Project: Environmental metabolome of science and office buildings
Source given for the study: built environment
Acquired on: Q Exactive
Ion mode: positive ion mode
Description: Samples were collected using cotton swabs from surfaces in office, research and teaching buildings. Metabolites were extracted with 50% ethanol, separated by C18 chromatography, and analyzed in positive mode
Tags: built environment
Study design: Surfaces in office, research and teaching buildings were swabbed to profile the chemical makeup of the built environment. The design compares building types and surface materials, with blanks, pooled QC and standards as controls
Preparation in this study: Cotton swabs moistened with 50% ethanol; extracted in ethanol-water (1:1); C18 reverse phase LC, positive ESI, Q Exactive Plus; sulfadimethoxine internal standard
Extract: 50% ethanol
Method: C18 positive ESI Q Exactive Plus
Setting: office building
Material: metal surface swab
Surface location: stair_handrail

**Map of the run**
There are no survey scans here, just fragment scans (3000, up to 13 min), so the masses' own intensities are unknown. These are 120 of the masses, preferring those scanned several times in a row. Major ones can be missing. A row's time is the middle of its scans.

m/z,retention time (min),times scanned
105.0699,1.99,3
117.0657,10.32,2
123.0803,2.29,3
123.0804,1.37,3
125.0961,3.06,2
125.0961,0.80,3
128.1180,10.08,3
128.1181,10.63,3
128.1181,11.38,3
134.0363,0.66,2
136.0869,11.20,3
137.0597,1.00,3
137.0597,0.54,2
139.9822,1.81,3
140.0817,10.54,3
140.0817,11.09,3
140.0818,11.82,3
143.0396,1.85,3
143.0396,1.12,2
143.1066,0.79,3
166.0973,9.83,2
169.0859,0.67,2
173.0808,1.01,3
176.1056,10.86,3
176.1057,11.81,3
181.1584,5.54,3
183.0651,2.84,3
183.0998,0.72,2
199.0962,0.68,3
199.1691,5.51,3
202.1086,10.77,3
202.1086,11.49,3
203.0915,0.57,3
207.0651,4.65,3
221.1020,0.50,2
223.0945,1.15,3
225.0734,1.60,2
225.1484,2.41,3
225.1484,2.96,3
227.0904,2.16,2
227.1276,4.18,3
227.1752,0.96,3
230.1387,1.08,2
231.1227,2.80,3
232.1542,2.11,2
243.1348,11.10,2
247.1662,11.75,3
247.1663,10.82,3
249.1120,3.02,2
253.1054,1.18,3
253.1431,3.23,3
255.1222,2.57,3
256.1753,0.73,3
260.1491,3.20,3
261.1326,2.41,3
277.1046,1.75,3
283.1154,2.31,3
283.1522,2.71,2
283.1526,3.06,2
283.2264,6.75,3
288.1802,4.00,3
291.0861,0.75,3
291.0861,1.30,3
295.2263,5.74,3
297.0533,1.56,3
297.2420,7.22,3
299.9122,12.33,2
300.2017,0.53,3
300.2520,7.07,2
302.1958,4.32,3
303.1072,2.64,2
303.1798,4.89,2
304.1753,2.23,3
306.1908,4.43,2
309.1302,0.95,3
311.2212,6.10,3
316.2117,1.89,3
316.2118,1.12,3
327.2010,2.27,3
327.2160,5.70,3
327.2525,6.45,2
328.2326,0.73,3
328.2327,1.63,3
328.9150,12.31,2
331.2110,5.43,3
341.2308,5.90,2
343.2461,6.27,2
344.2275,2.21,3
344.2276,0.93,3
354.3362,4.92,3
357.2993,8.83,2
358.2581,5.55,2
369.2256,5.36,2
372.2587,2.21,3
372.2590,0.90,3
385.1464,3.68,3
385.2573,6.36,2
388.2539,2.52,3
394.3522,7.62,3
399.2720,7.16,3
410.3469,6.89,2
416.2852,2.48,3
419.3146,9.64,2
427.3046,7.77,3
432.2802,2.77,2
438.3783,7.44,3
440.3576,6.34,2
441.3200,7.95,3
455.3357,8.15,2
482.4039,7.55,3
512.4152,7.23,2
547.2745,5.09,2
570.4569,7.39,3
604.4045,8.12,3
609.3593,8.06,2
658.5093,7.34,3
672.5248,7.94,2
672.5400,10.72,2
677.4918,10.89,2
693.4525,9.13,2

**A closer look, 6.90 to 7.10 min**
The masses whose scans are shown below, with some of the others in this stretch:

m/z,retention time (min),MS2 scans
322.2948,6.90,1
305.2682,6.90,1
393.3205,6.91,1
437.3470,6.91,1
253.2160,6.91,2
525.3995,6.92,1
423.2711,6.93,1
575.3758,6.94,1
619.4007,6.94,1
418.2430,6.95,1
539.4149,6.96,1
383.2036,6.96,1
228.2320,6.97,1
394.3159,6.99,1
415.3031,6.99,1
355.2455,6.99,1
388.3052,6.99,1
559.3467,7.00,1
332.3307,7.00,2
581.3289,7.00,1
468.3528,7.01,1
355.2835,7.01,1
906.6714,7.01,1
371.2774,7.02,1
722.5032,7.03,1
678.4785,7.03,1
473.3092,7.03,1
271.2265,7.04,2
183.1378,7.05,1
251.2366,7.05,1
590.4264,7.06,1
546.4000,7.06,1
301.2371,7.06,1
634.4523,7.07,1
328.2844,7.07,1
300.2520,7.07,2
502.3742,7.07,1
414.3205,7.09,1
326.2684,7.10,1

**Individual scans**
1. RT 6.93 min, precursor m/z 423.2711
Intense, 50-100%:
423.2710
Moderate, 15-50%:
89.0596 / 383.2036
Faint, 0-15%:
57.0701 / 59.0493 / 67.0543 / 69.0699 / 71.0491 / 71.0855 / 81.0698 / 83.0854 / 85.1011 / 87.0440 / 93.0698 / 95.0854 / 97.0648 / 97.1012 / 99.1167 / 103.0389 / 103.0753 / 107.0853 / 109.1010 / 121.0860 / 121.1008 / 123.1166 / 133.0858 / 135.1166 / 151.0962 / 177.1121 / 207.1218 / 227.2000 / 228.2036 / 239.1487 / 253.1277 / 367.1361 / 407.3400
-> Ion C22H40NaO6+, likely [M+Na]+ of C22H40O6; structure open. Confidence 0.96.
Fragment ions:
m/z 57.0701 C4H9+
m/z 59.0493 C3H7O+
m/z 67.0543 C5H7+
m/z 69.0699 C5H9+
m/z 71.0491 C4H7O+
m/z 71.0855 C5H11+
m/z 81.0698 C6H9+
m/z 83.0854 C6H11+
m/z 85.1011 C6H13+
m/z 87.0440 C4H7O2+
m/z 93.0698 C7H9+
m/z 95.0854 C7H11+
m/z 97.0648 C6H9O+
m/z 97.1012 C7H13+
m/z 99.1167 C7H15+
m/z 103.0389 C4H7O3+
m/z 103.0753 C5H11O2+
m/z 107.0853 C8H11+
m/z 109.1010 C8H13+
m/z 121.0860 C5H13O3+
m/z 121.1008 C9H13+
m/z 123.1166 C9H15+
m/z 135.1166 C10H15+
m/z 151.0962 C6H15O4+
m/z 207.1218 C9H19O5+
m/z 227.2000 C14H27O2+
m/z 239.1487 C10H23O6+
m/z 423.2710 C22H40NaO6+ precursor

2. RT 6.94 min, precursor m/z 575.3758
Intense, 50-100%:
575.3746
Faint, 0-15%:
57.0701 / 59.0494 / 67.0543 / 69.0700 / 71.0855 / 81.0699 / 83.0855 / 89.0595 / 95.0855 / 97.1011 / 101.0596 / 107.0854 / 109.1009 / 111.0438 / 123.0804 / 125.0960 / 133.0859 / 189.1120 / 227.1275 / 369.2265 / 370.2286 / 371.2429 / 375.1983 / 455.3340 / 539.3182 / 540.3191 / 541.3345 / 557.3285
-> Ion C28H56NaO10+, likely [M+Na]+ of C28H56O10; structure open. Confidence 0.85.
Fragment ions:
m/z 57.0701 C4H9+
m/z 59.0494 C3H7O+
m/z 67.0543 C5H7+
m/z 69.0700 C5H9+
m/z 71.0855 C5H11+
m/z 81.0699 C6H9+
m/z 83.0855 C6H11+
m/z 89.0595 C4H9O2+
m/z 95.0855 C7H11+
m/z 97.1011 C7H13+
m/z 101.0596 C5H9O2+
m/z 107.0854 C8H11+
m/z 109.1009 C8H13+
m/z 111.0438 C6H7O2+
m/z 123.0804 C8H11O+
m/z 125.0960 C8H13O+
m/z 133.0859 C6H13O3+
m/z 189.1120 C9H17O4+
m/z 227.1275 C12H19O4+
m/z 375.1983 C16H32NaO8+
m/z 455.3340 C24H48NaO6+
m/z 575.3746 C28H56NaO10+ precursor

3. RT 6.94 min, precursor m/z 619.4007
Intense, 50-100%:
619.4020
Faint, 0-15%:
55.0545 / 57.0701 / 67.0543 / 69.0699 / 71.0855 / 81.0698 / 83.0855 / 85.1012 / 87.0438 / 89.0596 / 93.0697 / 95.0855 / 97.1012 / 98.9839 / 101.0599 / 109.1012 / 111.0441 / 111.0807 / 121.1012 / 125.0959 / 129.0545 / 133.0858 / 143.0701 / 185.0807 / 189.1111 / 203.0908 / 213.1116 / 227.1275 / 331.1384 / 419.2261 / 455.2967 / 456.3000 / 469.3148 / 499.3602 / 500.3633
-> Tentative composition C30H60NaO11+. Another ion of the same compound would help confirm this. Confidence 0.62.
Fragment ions:
m/z 55.0545 C4H7+
m/z 57.0701 C4H9+
m/z 67.0543 C5H7+
m/z 69.0699 C5H9+
m/z 71.0855 C5H11+
m/z 81.0698 C6H9+
m/z 83.0855 C6H11+
m/z 85.1012 C6H13+
m/z 87.0438 C4H7O2+
m/z 89.0596 C4H9O2+
m/z 93.0697 C7H9+
m/z 95.0855 C7H11+
m/z 97.1012 C7H13+
m/z 101.0599 C5H9O2+
m/z 109.1012 C8H13+
m/z 111.0441 C6H7O2+
m/z 111.0807 C7H11O+
m/z 121.1012 C9H13+
m/z 125.0959 C8H13O+
m/z 129.0545 C6H9O3+
m/z 133.0858 C6H13O3+
m/z 143.0701 C7H11O3+
m/z 185.0807 C9H13O4+
m/z 189.1111 C9H17O4+
m/z 203.0908 C9H15O5+
m/z 213.1116 C11H17O4+
m/z 227.1275 C12H19O4+
m/z 331.1384 C15H23O8+
m/z 419.2261 C18H36NaO9+
m/z 455.2967 C23H44NaO7+
m/z 469.3148 C24H46NaO7+
m/z 499.3602 C26H52NaO7+
m/z 619.4020 C30H60NaO11+ precursor

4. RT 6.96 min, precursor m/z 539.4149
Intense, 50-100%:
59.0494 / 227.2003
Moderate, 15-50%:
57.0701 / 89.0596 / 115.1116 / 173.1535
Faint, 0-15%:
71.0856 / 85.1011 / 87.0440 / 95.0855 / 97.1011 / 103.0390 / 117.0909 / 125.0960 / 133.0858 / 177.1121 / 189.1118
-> Composition C28H59O9+; not identified further. Confidence 0.99. Class: Organooxygen compounds.
Fragment ions:
m/z 57.0701 C4H9+
m/z 59.0494 C3H7O+
m/z 71.0856 C5H11+
m/z 85.1011 C6H13+
m/z 87.0440 C4H7O2+
m/z 89.0596 C4H9O2+
m/z 95.0855 C7H11+
m/z 97.1011 C7H13+
m/z 103.0390 C4H7O3+
m/z 115.1116 C7H15O+
m/z 117.0909 C6H13O2+
m/z 125.0960 C8H13O+
m/z 133.0858 C6H13O3+
m/z 173.1535 C10H21O2+
m/z 177.1121 C8H17O4+
m/z 189.1118 C9H17O4+
m/z 227.2003 C14H27O2+

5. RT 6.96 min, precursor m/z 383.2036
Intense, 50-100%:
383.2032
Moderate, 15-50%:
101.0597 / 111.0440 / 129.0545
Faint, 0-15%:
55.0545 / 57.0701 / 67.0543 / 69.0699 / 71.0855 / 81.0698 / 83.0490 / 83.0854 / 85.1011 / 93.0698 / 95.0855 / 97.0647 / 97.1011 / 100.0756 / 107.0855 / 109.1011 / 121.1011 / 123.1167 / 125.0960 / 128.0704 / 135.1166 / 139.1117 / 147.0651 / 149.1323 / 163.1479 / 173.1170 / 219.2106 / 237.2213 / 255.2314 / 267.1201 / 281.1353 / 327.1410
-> Likely Tributyl citrate, CCCCOC(=O)CC(O)(CC(=O)OCCCC)C(=O)OCCCC (C18H32O7, [M+Na]+). A better scan would help confirm this. Confidence 0.75.
Fragment ions:
m/z 55.0545 C4H7+
m/z 57.0701 C4H9+
m/z 67.0543 C5H7+
m/z 69.0699 C5H9+
m/z 71.0855 C5H11+
m/z 81.0698 C6H9+
m/z 83.0490 C5H7O+
m/z 83.0854 C6H11+
m/z 85.1011 C6H13+
m/z 93.0698 C7H9+
m/z 95.0855 C7H11+
m/z 97.0647 C6H9O+
m/z 97.1011 C7H13+
m/z 101.0597 C5H9O2+
m/z 107.0855 C8H11+
m/z 109.1011 C8H13+
m/z 111.0440 C6H7O2+
m/z 121.1011 C9H13+
m/z 123.1167 C9H15+
m/z 125.0960 C8H13O+
m/z 129.0545 C6H9O3+
m/z 135.1166 C10H15+
m/z 139.1117 C9H15O+
m/z 147.0651 C6H11O4+
m/z 149.1323 C11H17+
m/z 163.1479 C12H19+
m/z 173.1170 C9H17O3+
m/z 219.2106 C16H27+
m/z 237.2213 C16H29O+
m/z 255.2314 C16H31O2+
m/z 267.1201 C12H20NaO5+
m/z 281.1353 C13H22NaO5+
m/z 327.1410 C14H24NaO7+ (C4H8 lost)
m/z 383.2032 C18H32NaO7+ precursor
Possible structures for C18H32O7 [M+Na]+ (probability):
Tributyl citrate, CCCCOC(=O)CC(O)(CC(=O)OCCCC)C(=O)OCCCC: 0.75
tris(2-methylpropyl) 2-hydroxypropane-1,2,3-tricarboxylate, CC(C)COC(=O)CC(O)(CC(=O)OCC(C)C)C(=O)OCC(C)C: 0.05
none of these: 0.20

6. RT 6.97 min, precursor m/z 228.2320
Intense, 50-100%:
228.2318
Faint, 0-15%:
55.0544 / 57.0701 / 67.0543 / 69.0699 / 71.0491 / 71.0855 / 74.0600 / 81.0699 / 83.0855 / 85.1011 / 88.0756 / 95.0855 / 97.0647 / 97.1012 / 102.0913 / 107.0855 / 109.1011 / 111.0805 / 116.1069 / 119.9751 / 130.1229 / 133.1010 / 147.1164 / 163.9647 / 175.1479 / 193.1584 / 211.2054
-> [M+H]+ of C14H29NO; probably Tetradecanamide, CCCCCCCCCCCCCC(N)=O or a near isomer. Confidence 0.90. Class: Fatty Acyls.
Fragment ions:
m/z 55.0544 C4H7+
m/z 57.0701 C4H9+
m/z 67.0543 C5H7+
m/z 69.0699 C5H9+
m/z 71.0491 C4H7O+
m/z 71.0855 C5H11+
m/z 74.0600 C3H8NO+
m/z 81.0699 C6H9+
m/z 83.0855 C6H11+
m/z 85.1011 C6H13+
m/z 88.0756 C4H10NO+
m/z 95.0855 C7H11+
m/z 97.0647 C6H9O+
m/z 97.1012 C7H13+
m/z 102.0913 C5H12NO+
m/z 107.0855 C8H11+
m/z 109.1011 C8H13+
m/z 111.0805 C7H11O+
m/z 116.1069 C6H14NO+
m/z 130.1229 C7H16NO+ (C7H14 lost)
m/z 211.2054 C14H27O+ (NH3 lost)
m/z 228.2318 C14H30NO+ precursor

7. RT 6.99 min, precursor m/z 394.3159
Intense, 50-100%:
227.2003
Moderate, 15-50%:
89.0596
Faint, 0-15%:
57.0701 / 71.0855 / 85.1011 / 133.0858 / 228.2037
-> Ion C20H44NO6+, likely [M+NH4]+ of C20H40O6; structure open. Some main peaks are unassigned, so the spectrum may be mixed.

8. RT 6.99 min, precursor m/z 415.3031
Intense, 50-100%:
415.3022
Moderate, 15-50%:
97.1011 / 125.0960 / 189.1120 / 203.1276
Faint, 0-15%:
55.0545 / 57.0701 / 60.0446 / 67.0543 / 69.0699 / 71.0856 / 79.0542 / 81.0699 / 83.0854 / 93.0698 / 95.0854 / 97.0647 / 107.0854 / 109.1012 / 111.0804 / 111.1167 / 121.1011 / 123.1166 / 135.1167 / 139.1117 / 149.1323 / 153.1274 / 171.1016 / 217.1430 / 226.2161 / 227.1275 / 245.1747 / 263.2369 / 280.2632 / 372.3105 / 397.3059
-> Ion C21H44NaO6+, likely [M+Na]+ of C21H44O6; structure open. Another ion of the same compound would help confirm this. Confidence 0.73.
Fragment ions:
m/z 55.0545 C4H7+
m/z 57.0701 C4H9+
m/z 67.0543 C5H7+
m/z 69.0699 C5H9+
m/z 71.0856 C5H11+
m/z 79.0542 C6H7+
m/z 81.0699 C6H9+
m/z 83.0854 C6H11+
m/z 93.0698 C7H9+
m/z 95.0854 C7H11+
m/z 97.0647 C6H9O+
m/z 97.1011 C7H13+
m/z 107.0854 C8H11+
m/z 109.1012 C8H13+
m/z 111.0804 C7H11O+
m/z 111.1167 C8H15+
m/z 121.1011 C9H13+
m/z 123.1166 C9H15+
m/z 125.0960 C8H13O+
m/z 135.1167 C10H15+
m/z 139.1117 C9H15O+
m/z 149.1323 C11H17+
m/z 153.1274 C10H17O+
m/z 171.1016 C9H15O3+
m/z 189.1120 C9H17O4+
m/z 203.1276 C10H19O4+
m/z 217.1430 C11H21O4+
m/z 245.1747 C13H25O4+
m/z 263.2369 C18H31O+
m/z 415.3022 C21H44NaO6+ precursor

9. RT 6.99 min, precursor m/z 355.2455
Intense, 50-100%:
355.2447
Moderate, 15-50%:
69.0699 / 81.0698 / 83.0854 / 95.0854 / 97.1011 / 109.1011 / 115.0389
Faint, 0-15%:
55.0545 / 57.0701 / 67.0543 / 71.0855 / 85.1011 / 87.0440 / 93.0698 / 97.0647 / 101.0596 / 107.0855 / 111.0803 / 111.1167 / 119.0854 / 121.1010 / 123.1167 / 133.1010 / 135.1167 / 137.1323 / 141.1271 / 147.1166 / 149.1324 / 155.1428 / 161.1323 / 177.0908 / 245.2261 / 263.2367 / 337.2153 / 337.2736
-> Tentative composition C18H36NaO5+. Confidence 0.81.
Fragment ions:
m/z 55.0545 C4H7+
m/z 57.0701 C4H9+
m/z 67.0543 C5H7+
m/z 69.0699 C5H9+
m/z 71.0855 C5H11+
m/z 81.0698 C6H9+
m/z 83.0854 C6H11+
m/z 85.1011 C6H13+
m/z 87.0440 C4H7O2+
m/z 93.0698 C7H9+
m/z 95.0854 C7H11+
m/z 97.0647 C6H9O+
m/z 97.1011 C7H13+
m/z 101.0596 C5H9O2+
m/z 107.0855 C8H11+
m/z 109.1011 C8H13+
m/z 111.0803 C7H11O+
m/z 111.1167 C8H15+
m/z 115.0389 C5H7O3+
m/z 119.0854 C9H11+
m/z 121.1010 C9H13+
m/z 123.1167 C9H15+
m/z 133.1010 C10H13+
m/z 135.1167 C10H15+
m/z 137.1323 C10H17+
m/z 141.1271 C9H17O+
m/z 147.1166 C11H15+
m/z 149.1324 C11H17+
m/z 155.1428 C10H19O+
m/z 161.1323 C12H17+
m/z 263.2367 C18H31O+
m/z 355.2447 C18H36NaO5+ precursor

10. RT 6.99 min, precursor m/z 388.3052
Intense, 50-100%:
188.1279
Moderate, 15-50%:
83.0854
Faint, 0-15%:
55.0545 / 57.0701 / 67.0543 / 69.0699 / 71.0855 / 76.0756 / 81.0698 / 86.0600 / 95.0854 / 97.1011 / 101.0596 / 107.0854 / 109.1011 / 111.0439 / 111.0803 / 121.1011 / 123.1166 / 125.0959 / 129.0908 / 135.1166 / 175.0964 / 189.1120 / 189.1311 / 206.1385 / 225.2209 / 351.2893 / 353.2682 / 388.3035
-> Tentative composition C21H42NO5+. Confidence 0.57.
Fragment ions:
m/z 55.0545 C4H7+
m/z 57.0701 C4H9+
m/z 67.0543 C5H7+
m/z 69.0699 C5H9+
m/z 71.0855 C5H11+
m/z 76.0756 C3H10NO+
m/z 81.0698 C6H9+
m/z 83.0854 C6H11+
m/z 86.0600 C4H8NO+
m/z 95.0854 C7H11+
m/z 97.1011 C7H13+
m/z 101.0596 C5H9O2+
m/z 107.0854 C8H11+
m/z 109.1011 C8H13+
m/z 111.0439 C6H7O2+
m/z 111.0803 C7H11O+
m/z 121.1011 C9H13+
m/z 123.1166 C9H15+
m/z 125.0959 C8H13O+
m/z 129.0908 C7H13O2+
m/z 135.1166 C10H15+
m/z 175.0964 C8H15O4+
m/z 188.1279 C9H18NO3+
m/z 189.1120 C9H17O4+
m/z 206.1385 C9H20NO4+
m/z 225.2209 C15H29O+
m/z 353.2682 C21H37O4+ (H2O + NH3 lost)
m/z 388.3035 C21H42NO5+ precursor

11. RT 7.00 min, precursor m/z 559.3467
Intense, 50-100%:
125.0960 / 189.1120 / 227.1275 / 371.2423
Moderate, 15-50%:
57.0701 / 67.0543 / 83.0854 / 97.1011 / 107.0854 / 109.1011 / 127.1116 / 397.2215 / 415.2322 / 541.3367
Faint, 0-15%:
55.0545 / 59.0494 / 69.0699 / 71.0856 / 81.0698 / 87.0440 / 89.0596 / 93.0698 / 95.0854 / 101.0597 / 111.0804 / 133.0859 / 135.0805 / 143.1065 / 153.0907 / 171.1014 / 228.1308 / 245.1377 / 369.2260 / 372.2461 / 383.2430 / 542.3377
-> Tentative composition C29H51O10+.
Fragment ions:
m/z 55.0545 C4H7+
m/z 57.0701 C4H9+
m/z 59.0494 C3H7O+
m/z 67.0543 C5H7+
m/z 69.0699 C5H9+
m/z 71.0856 C5H11+
m/z 81.0698 C6H9+
m/z 83.0854 C6H11+
m/z 87.0440 C4H7O2+
m/z 89.0596 C4H9O2+
m/z 93.0698 C7H9+
m/z 95.0854 C7H11+
m/z 97.1011 C7H13+
m/z 101.0597 C5H9O2+
m/z 107.0854 C8H11+
m/z 109.1011 C8H13+
m/z 111.0804 C7H11O+
m/z 125.0960 C8H13O+
m/z 127.1116 C8H15O+
m/z 133.0859 C6H13O3+
m/z 135.0805 C9H11O+
m/z 143.1065 C8H15O2+
m/z 153.0907 C9H13O2+
m/z 171.1014 C9H15O3+
m/z 189.1120 C9H17O4+
m/z 227.1275 C12H19O4+
m/z 245.1377 C12H21O5+
m/z 369.2260 C20H33O6+
m/z 371.2423 C20H35O6+
m/z 383.2430 C21H35O6+
m/z 397.2215 C21H33O7+
m/z 415.2322 C21H35O8+
m/z 541.3367 C29H49O9+ (H2O lost)

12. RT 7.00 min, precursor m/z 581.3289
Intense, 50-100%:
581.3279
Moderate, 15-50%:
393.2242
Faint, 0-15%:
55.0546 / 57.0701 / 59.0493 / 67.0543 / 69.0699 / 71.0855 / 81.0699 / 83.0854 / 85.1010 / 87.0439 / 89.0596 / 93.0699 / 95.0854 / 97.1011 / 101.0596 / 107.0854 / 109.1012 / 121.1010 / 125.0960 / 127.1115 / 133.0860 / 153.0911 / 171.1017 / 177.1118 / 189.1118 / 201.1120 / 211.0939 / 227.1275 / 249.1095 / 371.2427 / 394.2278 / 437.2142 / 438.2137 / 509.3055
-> Tentative composition C29H50NaO10+.
Fragment ions:
m/z 55.0546 C4H7+
m/z 57.0701 C4H9+
m/z 59.0493 C3H7O+
m/z 67.0543 C5H7+
m/z 69.0699 C5H9+
m/z 71.0855 C5H11+
m/z 81.0699 C6H9+
m/z 83.0854 C6H11+
m/z 85.1010 C6H13+
m/z 87.0439 C4H7O2+
m/z 89.0596 C4H9O2+
m/z 93.0699 C7H9+
m/z 95.0854 C7H11+
m/z 97.1011 C7H13+
m/z 101.0596 C5H9O2+
m/z 107.0854 C8H11+
m/z 109.1012 C8H13+
m/z 121.1010 C9H13+
m/z 125.0960 C8H13O+
m/z 127.1115 C8H15O+
m/z 133.0860 C6H13O3+
m/z 153.0911 C9H13O2+
m/z 171.1017 C9H15O3+
m/z 177.1118 C8H17O4+
m/z 189.1118 C9H17O4+
m/z 201.1120 C10H17O4+
m/z 211.0939 C9H16NaO4+
m/z 227.1275 C12H19O4+
m/z 249.1095 C12H18NaO4+
m/z 371.2427 C20H35O6+
m/z 393.2242 C20H34NaO6+
m/z 437.2142 C21H34NaO8+
m/z 581.3279 C29H50NaO10+ precursor

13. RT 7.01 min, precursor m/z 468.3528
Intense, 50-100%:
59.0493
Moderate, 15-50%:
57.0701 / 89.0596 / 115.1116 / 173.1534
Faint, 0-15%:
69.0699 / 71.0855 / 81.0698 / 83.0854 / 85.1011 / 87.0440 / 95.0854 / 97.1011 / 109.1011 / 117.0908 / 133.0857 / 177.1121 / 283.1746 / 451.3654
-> Ion C23H50NO8+, likely [M+NH4]+ of C23H46O8; structure open. A better scan would help confirm this. Confidence 0.86.
Fragment ions:
m/z 57.0701 C4H9+
m/z 59.0493 C3H7O+
m/z 69.0699 C5H9+
m/z 71.0855 C5H11+
m/z 81.0698 C6H9+
m/z 83.0854 C6H11+
m/z 85.1011 C6H13+
m/z 87.0440 C4H7O2+
m/z 89.0596 C4H9O2+
m/z 95.0854 C7H11+
m/z 97.1011 C7H13+
m/z 109.1011 C8H13+
m/z 115.1116 C7H15O+
m/z 117.0908 C6H13O2+
m/z 133.0857 C6H13O3+
m/z 173.1534 C10H21O2+
m/z 177.1121 C8H17O4+
m/z 283.1746 C12H27O7+
Possible structures for C23H46O8 [M+NH4]+ (probability):
CCCCCCCCCCCOCCOCCOCCOCCOCCOCC(=O)O: 0.45
none of these: 0.55

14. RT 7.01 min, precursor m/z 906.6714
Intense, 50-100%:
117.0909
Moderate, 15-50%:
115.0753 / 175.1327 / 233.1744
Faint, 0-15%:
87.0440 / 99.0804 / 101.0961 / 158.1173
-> Likely CC(O)COC(C)COC(C)COC(C)COC(C)COC(C)COC(C)COC(C)COC(C)COC(C)COC(C)COC(C)COC(C)COC(C)COC(C)CO (C45H92O16, [M+NH4]+). Confidence 0.76. Class: Organooxygen compounds.
Fragment ions:
m/z 87.0440 C4H7O2+
m/z 99.0804 C6H11O+
m/z 101.0961 C6H13O+
m/z 115.0753 C6H11O2+
m/z 117.0909 C6H13O2+
m/z 158.1173 C8H16NO2+
m/z 175.1327 C9H19O3+
m/z 233.1744 C12H25O4+
Possible structures for C45H92O16 [M+NH4]+ (probability):
CC(O)COC(C)COC(C)COC(C)COC(C)COC(C)COC(C)COC(C)COC(C)COC(C)COC(C)COC(C)COC(C)COC(C)COC(C)CO: 0.76
none of these: 0.24

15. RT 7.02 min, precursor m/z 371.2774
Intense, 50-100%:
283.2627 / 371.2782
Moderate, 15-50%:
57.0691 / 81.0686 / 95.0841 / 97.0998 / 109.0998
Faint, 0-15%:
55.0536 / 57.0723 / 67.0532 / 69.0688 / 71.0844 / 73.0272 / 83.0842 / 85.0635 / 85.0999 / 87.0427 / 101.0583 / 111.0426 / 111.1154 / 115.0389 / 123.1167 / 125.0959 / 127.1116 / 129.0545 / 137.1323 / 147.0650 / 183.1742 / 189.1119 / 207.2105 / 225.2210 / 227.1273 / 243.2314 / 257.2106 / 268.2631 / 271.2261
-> Ion C19H40NaO5+, likely [M+Na]+ of C19H40O5; structure open. Confidence 0.81. Class: Organooxygen compounds. Another ion of the same compound would help confirm this.
Fragment ions:
m/z 55.0536 C4H7+
m/z 57.0691 C4H9+
m/z 67.0532 C5H7+
m/z 115.0389 C5H7O3+
m/z 123.1167 C9H15+
m/z 125.0959 C8H13O+
m/z 127.1116 C8H15O+
m/z 129.0545 C6H9O3+
m/z 137.1323 C10H17+
m/z 147.0650 C6H11O4+
m/z 183.1742 C12H23O+
m/z 189.1119 C9H17O4+
m/z 225.2210 C15H29O+
m/z 243.2314 C15H31O2+
m/z 257.2106 C15H29O3+
m/z 271.2261 C16H31O3+
m/z 283.2627 C18H35O2+
m/z 371.2782 C19H40NaO5+ precursor

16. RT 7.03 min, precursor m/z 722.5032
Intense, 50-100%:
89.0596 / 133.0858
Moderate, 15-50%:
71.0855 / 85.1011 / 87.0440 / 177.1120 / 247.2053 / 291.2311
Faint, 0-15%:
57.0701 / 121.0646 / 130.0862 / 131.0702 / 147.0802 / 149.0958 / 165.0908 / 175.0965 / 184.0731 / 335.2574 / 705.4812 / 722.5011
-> [M+NH4]+ of C37H68O12; a weak lead is CCCCCCCCCc1ccc(OCCOCCOCCOCCOCCOCCOCCOCCOCCOCCOCCO)cc1 or something close to it. Confidence 0.52. Class: Phenol ethers.
Fragment ions:
m/z 57.0701 C4H9+
m/z 71.0855 C5H11+
m/z 85.1011 C6H13+
m/z 87.0440 C4H7O2+
m/z 89.0596 C4H9O2+
m/z 121.0646 C8H9O+
m/z 131.0702 C6H11O3+
m/z 133.0858 C6H13O3+
m/z 147.0802 C10H11O+
m/z 149.0958 C10H13O+
m/z 165.0908 C10H13O2+
m/z 175.0965 C8H15O4+
m/z 177.1120 C8H17O4+
m/z 247.2053 C17H27O+
m/z 291.2311 C19H31O2+
m/z 335.2574 C21H35O3+
m/z 722.5011 C37H72NO12+ precursor
Possible structures for C37H68O12 [M+NH4]+ (probability):
CCCCCCCCCc1ccc(OCCOCCOCCOCCOCCOCCOCCOCCOCCOCCOCCO)cc1: 0.37
CCCCCCC(C)(C)c1ccc(OCCOCCOCCOCCOCCOCCOCCOCCOCCOCCOCCO)cc1: 0.11
CCC(C)CCC(CC)c1ccc(OCCOCCOCCOCCOCCOCCOCCOCCOCCOCCOCCO)cc1: 0.06
none of these: 0.46

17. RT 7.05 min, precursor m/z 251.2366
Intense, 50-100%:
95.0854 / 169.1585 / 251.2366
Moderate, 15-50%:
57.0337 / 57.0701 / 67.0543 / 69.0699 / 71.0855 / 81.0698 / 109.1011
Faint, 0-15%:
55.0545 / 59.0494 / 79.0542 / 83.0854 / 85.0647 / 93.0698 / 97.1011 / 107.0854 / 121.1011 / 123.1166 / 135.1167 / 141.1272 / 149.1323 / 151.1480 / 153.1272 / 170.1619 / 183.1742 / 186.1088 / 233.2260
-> Composition C17H31O+; not identified further. Confidence 1.00. Class: Organooxygen compounds.
Fragment ions:
m/z 55.0545 C4H7+
m/z 57.0337 C3H5O+
m/z 57.0701 C4H9+
m/z 59.0494 C3H7O+
m/z 67.0543 C5H7+
m/z 69.0699 C5H9+
m/z 71.0855 C5H11+
m/z 79.0542 C6H7+
m/z 81.0698 C6H9+
m/z 83.0854 C6H11+
m/z 85.0647 C5H9O+
m/z 93.0698 C7H9+
m/z 95.0854 C7H11+
m/z 97.1011 C7H13+
m/z 107.0854 C8H11+
m/z 109.1011 C8H13+
m/z 121.1011 C9H13+
m/z 123.1166 C9H15+
m/z 135.1167 C10H15+
m/z 141.1272 C9H17O+
m/z 149.1323 C11H17+
m/z 151.1480 C11H19+
m/z 153.1272 C10H17O+ (C7H14 lost)
m/z 169.1585 C11H21O+ (C6H10 lost)
m/z 183.1742 C12H23O+ (C5H8 lost)
m/z 233.2260 C17H29+ (H2O lost)
m/z 251.2366 C17H31O+ precursor

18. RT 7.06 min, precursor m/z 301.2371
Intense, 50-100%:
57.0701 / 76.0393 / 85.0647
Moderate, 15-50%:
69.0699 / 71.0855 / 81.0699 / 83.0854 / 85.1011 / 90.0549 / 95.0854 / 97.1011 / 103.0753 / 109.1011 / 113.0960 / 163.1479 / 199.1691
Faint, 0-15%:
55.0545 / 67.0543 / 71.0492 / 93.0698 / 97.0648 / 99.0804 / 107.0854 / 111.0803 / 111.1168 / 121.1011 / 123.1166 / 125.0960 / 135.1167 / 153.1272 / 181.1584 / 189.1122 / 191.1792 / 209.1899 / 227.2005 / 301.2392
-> Ion C17H33O4+, likely [M+H]+ of C17H32O4; structure open. Confidence 0.92.
Fragment ions:
m/z 55.0545 C4H7+
m/z 57.0701 C4H9+
m/z 67.0543 C5H7+
m/z 69.0699 C5H9+
m/z 71.0492 C4H7O+
m/z 71.0855 C5H11+
m/z 81.0699 C6H9+
m/z 83.0854 C6H11+
m/z 85.0647 C5H9O+
m/z 85.1011 C6H13+
m/z 93.0698 C7H9+
m/z 95.0854 C7H11+
m/z 97.0648 C6H9O+
m/z 97.1011 C7H13+
m/z 99.0804 C6H11O+
m/z 103.0753 C5H11O2+
m/z 107.0854 C8H11+
m/z 109.1011 C8H13+
m/z 111.0803 C7H11O+
m/z 111.1168 C8H15+
m/z 113.0960 C7H13O+
m/z 121.1011 C9H13+
m/z 123.1166 C9H15+
m/z 125.0960 C8H13O+
m/z 135.1167 C10H15+
m/z 153.1272 C10H17O+
m/z 163.1479 C12H19+
m/z 181.1584 C12H21O+
m/z 189.1122 C9H17O4+
m/z 191.1792 C14H23+
m/z 199.1691 C12H23O2+
m/z 209.1899 C14H25O+ (C3H8O3 lost)
m/z 227.2005 C14H27O2+ (C3H6O2 lost)
m/z 301.2392 C17H33O4+ precursor

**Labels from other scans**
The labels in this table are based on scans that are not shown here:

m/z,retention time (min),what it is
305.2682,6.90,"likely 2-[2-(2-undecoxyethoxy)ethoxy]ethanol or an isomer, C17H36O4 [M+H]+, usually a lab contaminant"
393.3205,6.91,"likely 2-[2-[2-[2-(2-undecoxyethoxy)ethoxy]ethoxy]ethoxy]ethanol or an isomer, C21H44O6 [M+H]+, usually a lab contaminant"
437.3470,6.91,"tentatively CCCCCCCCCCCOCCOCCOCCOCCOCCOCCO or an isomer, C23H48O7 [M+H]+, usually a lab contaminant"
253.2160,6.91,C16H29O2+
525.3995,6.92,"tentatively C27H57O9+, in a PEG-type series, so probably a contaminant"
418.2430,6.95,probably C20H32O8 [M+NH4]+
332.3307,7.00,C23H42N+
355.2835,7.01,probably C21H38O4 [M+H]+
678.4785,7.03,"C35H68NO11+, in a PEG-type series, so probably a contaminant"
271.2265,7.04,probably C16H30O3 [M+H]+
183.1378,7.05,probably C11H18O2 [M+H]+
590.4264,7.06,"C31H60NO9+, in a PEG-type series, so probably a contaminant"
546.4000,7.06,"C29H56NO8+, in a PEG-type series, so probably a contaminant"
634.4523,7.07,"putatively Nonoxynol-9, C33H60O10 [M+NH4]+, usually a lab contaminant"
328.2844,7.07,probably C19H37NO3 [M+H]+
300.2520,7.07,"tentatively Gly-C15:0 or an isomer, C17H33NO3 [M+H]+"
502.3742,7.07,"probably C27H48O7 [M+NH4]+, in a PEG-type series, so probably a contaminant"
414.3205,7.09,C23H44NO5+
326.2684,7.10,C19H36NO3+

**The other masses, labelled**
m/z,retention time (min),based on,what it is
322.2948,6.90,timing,"probably [M+NH4]+ of the molecule that gives 305.2682 (likely 2-[2-(2-undecoxyethoxy)ethoxy]ethanol or an isomer), usually a lab contaminant"
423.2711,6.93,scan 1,probably C22H40O6 [M+Na]+
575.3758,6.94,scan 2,probably C28H56O10 [M+Na]+
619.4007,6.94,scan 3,tentatively C30H60NaO11+
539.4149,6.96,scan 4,C28H59O9+
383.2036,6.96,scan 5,"likely Tributyl citrate, C18H32O7 [M+Na]+, usually a lab contaminant"
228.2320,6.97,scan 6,"likely Tetradecanamide or an isomer, C14H29NO [M+H]+, usually a lab contaminant"
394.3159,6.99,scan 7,probably C20H40O6 [M+NH4]+ (the spectrum may be mixed)
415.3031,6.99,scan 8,probably C21H44O6 [M+Na]+
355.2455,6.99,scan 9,tentatively C18H36NaO5+
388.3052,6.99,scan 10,tentatively C21H42NO5+
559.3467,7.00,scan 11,tentatively C29H51O10+
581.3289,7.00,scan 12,tentatively C29H50NaO10+
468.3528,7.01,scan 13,probably C23H46O8 [M+NH4]+
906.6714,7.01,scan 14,"likely CC(O)COC(C)COC(C)COC(C)COC(C)COC(C)COC(C)COC(C)COC(C)COC(C)COC(C)COC(C)COC(C)COC(C)COC(C)CO, C45H92O16 [M+NH4]+, usually a lab contaminant"
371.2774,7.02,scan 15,probably C19H40O5 [M+Na]+
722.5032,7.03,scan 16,"tentatively CCCCCCCCCc1ccc(OCCOCCOCCOCCOCCOCCOCCOCCOCCOCCOCCO)cc1 or an isomer, C37H68O12 [M+NH4]+, usually a lab contaminant"
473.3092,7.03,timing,probably [M+Na]+ of the molecule that gives 468.3528 (C23H46O8)
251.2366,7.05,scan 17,C17H31O+
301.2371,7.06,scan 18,probably C17H32O4 [M+H]+

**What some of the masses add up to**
- At 6.90 min, 2 masses probably come from one molecule, likely 2-[2-(2-undecoxyethoxy)ethoxy]ethanol or an isomer (C17H36O4), usually a lab contaminant: 305.2682 [M+H]+ and 322.2948 [M+NH4]+.
- At 7.01 min, 2 masses probably come from one molecule, C23H46O8: 468.3528 [M+NH4]+ and 473.3092 [M+Na]+.